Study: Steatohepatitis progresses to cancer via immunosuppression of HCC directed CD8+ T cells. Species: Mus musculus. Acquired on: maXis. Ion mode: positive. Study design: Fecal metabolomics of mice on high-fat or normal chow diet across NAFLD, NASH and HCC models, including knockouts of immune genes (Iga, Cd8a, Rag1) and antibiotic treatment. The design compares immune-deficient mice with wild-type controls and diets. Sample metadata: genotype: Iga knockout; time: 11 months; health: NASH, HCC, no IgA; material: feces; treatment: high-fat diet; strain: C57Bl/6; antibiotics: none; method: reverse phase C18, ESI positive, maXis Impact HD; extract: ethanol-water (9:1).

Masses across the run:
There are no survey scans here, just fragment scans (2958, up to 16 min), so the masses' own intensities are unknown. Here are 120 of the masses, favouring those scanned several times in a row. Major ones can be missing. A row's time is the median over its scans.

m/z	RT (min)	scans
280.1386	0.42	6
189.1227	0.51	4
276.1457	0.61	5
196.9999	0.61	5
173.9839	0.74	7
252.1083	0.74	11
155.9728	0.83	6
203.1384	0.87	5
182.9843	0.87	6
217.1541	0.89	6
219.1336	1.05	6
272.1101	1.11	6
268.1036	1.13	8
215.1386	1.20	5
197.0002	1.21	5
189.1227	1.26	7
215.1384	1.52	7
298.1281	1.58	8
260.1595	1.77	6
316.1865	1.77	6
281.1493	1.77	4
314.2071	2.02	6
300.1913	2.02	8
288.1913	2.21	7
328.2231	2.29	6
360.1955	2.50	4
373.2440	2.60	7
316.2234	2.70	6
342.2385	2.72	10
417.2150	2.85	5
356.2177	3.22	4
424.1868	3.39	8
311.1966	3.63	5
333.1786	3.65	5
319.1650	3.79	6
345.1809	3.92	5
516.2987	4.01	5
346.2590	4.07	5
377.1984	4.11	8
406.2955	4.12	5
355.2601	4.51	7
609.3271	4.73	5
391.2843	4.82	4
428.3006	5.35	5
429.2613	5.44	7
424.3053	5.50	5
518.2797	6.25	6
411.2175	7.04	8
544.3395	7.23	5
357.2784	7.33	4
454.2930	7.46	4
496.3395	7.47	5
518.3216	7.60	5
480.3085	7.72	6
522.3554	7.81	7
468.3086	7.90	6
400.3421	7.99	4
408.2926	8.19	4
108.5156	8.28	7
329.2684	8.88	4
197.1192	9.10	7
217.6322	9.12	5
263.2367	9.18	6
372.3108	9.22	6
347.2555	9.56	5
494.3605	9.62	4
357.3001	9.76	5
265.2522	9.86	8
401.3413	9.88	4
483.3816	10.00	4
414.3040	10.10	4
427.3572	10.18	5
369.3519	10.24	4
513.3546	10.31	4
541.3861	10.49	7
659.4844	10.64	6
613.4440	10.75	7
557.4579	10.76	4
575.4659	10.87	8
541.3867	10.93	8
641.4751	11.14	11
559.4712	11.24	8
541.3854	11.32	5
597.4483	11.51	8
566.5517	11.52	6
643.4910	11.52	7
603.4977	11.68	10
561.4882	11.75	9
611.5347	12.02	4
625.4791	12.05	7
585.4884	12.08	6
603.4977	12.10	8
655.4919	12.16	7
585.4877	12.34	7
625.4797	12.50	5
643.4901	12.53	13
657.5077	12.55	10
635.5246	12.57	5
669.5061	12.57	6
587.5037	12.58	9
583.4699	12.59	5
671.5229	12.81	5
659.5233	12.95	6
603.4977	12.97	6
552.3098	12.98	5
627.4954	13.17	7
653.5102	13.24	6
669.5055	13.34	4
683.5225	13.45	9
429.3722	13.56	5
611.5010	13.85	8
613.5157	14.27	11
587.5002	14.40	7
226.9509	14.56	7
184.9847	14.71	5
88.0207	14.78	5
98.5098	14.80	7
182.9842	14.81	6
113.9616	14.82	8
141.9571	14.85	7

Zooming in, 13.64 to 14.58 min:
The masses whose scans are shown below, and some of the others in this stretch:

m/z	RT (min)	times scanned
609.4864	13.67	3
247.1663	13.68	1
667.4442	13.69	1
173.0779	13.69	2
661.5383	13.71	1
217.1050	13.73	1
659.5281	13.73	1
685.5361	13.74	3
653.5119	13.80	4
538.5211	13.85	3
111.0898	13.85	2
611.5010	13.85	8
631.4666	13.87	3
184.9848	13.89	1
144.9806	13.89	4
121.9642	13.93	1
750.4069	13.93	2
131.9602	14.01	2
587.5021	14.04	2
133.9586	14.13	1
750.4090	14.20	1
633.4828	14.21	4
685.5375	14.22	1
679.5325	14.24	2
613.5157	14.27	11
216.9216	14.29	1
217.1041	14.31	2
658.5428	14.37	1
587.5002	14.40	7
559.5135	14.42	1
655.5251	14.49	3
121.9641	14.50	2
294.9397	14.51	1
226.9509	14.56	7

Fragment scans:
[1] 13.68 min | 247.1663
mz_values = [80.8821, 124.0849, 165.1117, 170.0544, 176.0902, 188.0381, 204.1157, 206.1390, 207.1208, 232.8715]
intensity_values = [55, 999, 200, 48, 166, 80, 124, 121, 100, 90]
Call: Tentative composition C12H19N6+. This scan alone may not settle the call. Some main peaks are unassigned, so the spectrum may be mixed.

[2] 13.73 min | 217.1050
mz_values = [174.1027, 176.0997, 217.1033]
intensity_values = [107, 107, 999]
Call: Likely inorganic or metal-containing ion. This scan alone may not settle the call. Confidence 0.71.

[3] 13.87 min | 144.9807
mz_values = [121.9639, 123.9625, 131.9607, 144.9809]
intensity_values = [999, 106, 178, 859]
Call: Likely inorganic or metal-containing ion. Confidence 0.80.

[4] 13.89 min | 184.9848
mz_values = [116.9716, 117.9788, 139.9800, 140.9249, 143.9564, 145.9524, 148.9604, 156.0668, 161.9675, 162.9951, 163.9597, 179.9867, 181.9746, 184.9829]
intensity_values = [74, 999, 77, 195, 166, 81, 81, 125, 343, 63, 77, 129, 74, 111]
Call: Likely inorganic or metal-containing ion. Confidence 0.80.

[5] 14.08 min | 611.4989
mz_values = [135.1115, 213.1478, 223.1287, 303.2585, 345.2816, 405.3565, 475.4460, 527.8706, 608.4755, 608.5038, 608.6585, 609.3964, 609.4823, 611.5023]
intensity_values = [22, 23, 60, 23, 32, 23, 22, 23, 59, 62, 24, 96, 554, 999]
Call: Candidate ion formulas, none certain: C35H67N2O6+, score 0.15.

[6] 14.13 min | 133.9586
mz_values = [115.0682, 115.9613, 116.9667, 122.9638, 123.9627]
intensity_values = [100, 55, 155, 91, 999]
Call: Likely inorganic or metal-containing ion. Confidence 0.80.

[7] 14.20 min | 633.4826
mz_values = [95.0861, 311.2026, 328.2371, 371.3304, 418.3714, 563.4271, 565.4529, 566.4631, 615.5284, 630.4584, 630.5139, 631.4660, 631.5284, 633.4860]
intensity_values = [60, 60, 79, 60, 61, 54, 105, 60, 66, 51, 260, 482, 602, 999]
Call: Low-mass fragments fit 95.0861 C7H11+.

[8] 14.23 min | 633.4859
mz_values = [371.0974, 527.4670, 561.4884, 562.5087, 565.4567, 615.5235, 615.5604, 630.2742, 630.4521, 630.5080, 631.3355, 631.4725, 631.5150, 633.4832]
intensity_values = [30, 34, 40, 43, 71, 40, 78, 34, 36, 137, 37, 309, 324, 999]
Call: Not annotated.

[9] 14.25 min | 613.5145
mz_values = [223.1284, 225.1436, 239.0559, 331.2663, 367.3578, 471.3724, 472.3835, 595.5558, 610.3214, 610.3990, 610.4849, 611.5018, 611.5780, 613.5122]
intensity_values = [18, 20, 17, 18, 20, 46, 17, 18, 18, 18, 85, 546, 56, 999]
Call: Tentative composition C38H70NaO4+.

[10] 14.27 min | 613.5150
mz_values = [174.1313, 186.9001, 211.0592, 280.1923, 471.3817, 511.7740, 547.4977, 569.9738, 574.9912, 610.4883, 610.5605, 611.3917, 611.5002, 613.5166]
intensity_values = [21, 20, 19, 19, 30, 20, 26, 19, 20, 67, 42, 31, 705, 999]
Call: Tentative composition C40H69O4+. This scan alone may not settle the call.

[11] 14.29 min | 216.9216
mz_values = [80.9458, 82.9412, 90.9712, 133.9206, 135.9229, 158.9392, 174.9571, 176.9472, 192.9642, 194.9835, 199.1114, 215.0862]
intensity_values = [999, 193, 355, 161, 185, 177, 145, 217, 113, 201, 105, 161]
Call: Likely inorganic or metal-containing ion. Confidence 0.65.

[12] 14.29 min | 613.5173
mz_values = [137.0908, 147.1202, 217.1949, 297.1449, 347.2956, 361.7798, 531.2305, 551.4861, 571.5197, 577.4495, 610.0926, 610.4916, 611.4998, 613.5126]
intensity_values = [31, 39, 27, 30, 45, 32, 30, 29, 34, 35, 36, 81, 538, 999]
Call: Tentative composition C40H69O4+. This scan alone may not settle the call.

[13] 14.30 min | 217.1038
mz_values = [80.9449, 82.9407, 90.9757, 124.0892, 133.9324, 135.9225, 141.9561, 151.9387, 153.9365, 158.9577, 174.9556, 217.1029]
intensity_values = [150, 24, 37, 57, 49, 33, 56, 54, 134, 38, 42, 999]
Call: Likely inorganic or metal-containing ion. Confidence 0.80.

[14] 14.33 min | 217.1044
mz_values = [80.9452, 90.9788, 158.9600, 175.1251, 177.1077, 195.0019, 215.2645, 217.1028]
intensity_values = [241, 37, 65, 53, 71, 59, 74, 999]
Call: Likely inorganic or metal-containing ion. This scan alone may not settle the call. Confidence 0.78.

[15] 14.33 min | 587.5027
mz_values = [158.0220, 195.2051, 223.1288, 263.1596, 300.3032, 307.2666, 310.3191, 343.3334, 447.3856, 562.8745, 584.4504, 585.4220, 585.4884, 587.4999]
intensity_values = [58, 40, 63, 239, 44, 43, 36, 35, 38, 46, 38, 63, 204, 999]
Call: Tentative composition C38H67O4+. This scan alone may not settle the call.

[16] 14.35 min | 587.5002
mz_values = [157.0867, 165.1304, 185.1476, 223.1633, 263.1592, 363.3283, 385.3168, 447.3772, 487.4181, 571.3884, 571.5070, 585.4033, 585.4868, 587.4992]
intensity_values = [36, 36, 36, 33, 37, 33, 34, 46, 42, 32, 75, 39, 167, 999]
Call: Tentative composition C38H67O4+. This scan alone may not settle the call.

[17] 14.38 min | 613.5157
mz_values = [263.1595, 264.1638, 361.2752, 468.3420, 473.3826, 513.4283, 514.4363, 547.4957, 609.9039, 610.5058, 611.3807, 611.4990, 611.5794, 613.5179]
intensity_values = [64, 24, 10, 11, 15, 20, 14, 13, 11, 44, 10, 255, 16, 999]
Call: Tentative composition C40H69O4+. This scan alone may not settle the call.

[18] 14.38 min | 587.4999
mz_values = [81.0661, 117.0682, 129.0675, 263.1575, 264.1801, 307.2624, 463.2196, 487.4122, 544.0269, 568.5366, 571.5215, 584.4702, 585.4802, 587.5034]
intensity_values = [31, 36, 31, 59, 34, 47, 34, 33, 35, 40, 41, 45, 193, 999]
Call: Tentative composition C38H67O4+. This scan alone may not settle the call.

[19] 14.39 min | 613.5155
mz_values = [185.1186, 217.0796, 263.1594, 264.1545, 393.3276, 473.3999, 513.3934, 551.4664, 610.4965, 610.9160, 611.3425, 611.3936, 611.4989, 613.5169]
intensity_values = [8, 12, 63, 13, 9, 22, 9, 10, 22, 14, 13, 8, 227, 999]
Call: Tentative composition C40H69O4+. This scan alone may not settle the call.

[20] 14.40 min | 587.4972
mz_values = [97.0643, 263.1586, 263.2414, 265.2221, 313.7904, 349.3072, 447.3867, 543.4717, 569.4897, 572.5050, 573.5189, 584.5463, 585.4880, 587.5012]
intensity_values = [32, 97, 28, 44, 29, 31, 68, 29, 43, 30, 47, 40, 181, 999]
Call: Unassigned.

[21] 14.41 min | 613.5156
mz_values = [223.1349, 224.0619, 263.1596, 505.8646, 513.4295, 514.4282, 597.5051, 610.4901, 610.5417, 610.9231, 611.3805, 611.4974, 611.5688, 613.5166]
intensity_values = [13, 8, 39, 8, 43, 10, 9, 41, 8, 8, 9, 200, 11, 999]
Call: Tentative composition C40H69O4+. This scan alone may not settle the call.

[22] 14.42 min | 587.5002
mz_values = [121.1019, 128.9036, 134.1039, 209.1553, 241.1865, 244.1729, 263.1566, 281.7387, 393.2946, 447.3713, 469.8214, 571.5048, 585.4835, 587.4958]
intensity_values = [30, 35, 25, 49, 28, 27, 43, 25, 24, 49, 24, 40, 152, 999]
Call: No annotation.

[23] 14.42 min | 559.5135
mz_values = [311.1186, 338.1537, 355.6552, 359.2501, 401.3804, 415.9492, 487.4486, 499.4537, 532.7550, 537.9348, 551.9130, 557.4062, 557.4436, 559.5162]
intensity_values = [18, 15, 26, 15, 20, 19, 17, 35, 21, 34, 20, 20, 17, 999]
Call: Tentative composition C34H68N2NaO2+. This ion alone may not settle the call.

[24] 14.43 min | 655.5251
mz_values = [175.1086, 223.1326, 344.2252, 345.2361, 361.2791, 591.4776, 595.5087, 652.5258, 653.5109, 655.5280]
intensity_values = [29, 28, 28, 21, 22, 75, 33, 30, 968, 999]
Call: Tentative composition C40H72NaO5+. This scan alone may not settle the call.

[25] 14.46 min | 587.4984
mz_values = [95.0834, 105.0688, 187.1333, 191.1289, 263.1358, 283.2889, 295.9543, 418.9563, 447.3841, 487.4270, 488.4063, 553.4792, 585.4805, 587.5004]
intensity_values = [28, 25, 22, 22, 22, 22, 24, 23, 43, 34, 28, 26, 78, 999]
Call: Low-mass fragments fit 105.0688 C8H9+.

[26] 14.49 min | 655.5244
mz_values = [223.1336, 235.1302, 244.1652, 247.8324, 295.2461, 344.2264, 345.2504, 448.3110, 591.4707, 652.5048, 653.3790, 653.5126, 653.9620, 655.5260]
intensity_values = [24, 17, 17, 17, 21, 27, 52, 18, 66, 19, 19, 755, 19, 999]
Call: Tentative composition C40H72NaO5+. This scan alone may not settle the call.

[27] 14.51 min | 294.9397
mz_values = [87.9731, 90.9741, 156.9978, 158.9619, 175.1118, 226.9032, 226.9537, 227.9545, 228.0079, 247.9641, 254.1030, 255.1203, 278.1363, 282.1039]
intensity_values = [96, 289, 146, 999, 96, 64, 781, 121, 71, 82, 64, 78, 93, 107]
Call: Likely salt cluster ion. Confidence 0.97.

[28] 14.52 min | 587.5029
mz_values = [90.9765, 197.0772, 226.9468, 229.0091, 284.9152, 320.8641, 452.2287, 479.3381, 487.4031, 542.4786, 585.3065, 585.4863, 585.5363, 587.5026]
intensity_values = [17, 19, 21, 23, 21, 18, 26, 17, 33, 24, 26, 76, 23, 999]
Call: Tentative composition C38H67O4+. This scan alone may not settle the call.

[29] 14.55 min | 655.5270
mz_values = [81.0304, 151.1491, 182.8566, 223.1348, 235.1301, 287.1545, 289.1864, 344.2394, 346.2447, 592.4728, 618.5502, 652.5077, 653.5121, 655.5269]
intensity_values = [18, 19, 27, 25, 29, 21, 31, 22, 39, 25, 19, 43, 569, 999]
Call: Tentative composition C40H72NaO5+. This scan alone may not settle the call.

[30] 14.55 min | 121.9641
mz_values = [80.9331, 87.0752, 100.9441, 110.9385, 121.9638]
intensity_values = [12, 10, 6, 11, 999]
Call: Likely inorganic or metal-containing ion. Confidence 0.65.

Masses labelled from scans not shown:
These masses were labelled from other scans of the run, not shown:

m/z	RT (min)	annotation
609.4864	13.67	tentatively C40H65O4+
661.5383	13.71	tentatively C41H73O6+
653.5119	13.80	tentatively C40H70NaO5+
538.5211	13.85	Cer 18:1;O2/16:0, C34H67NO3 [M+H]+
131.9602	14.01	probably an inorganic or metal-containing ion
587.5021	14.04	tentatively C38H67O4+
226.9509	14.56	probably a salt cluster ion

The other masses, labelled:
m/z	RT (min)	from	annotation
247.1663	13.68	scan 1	tentatively C12H19N6+ (the spectrum may be mixed)
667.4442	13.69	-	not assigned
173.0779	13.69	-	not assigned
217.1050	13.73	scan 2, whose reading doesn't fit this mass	not assigned
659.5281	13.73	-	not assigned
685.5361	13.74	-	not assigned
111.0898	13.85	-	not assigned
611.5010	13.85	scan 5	not assigned
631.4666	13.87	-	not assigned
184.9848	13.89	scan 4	probably an inorganic or metal-containing ion
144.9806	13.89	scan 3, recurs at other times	probably an inorganic or metal-containing ion (perhaps background, or a peak's tail)
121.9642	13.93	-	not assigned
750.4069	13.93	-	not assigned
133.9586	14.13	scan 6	probably an inorganic or metal-containing ion
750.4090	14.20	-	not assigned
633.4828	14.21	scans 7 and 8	not assigned
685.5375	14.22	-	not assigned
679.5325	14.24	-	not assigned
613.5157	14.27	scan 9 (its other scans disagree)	tentatively C38H70NaO4+
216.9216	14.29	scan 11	probably an inorganic or metal-containing ion
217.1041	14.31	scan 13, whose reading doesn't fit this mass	not assigned
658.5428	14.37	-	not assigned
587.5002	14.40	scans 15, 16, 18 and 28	tentatively C38H67O4+
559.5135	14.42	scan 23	tentatively C34H68N2NaO2+
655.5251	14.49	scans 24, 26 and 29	tentatively C40H72NaO5+
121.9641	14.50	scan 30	probably an inorganic or metal-containing ion
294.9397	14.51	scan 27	probably a salt cluster ion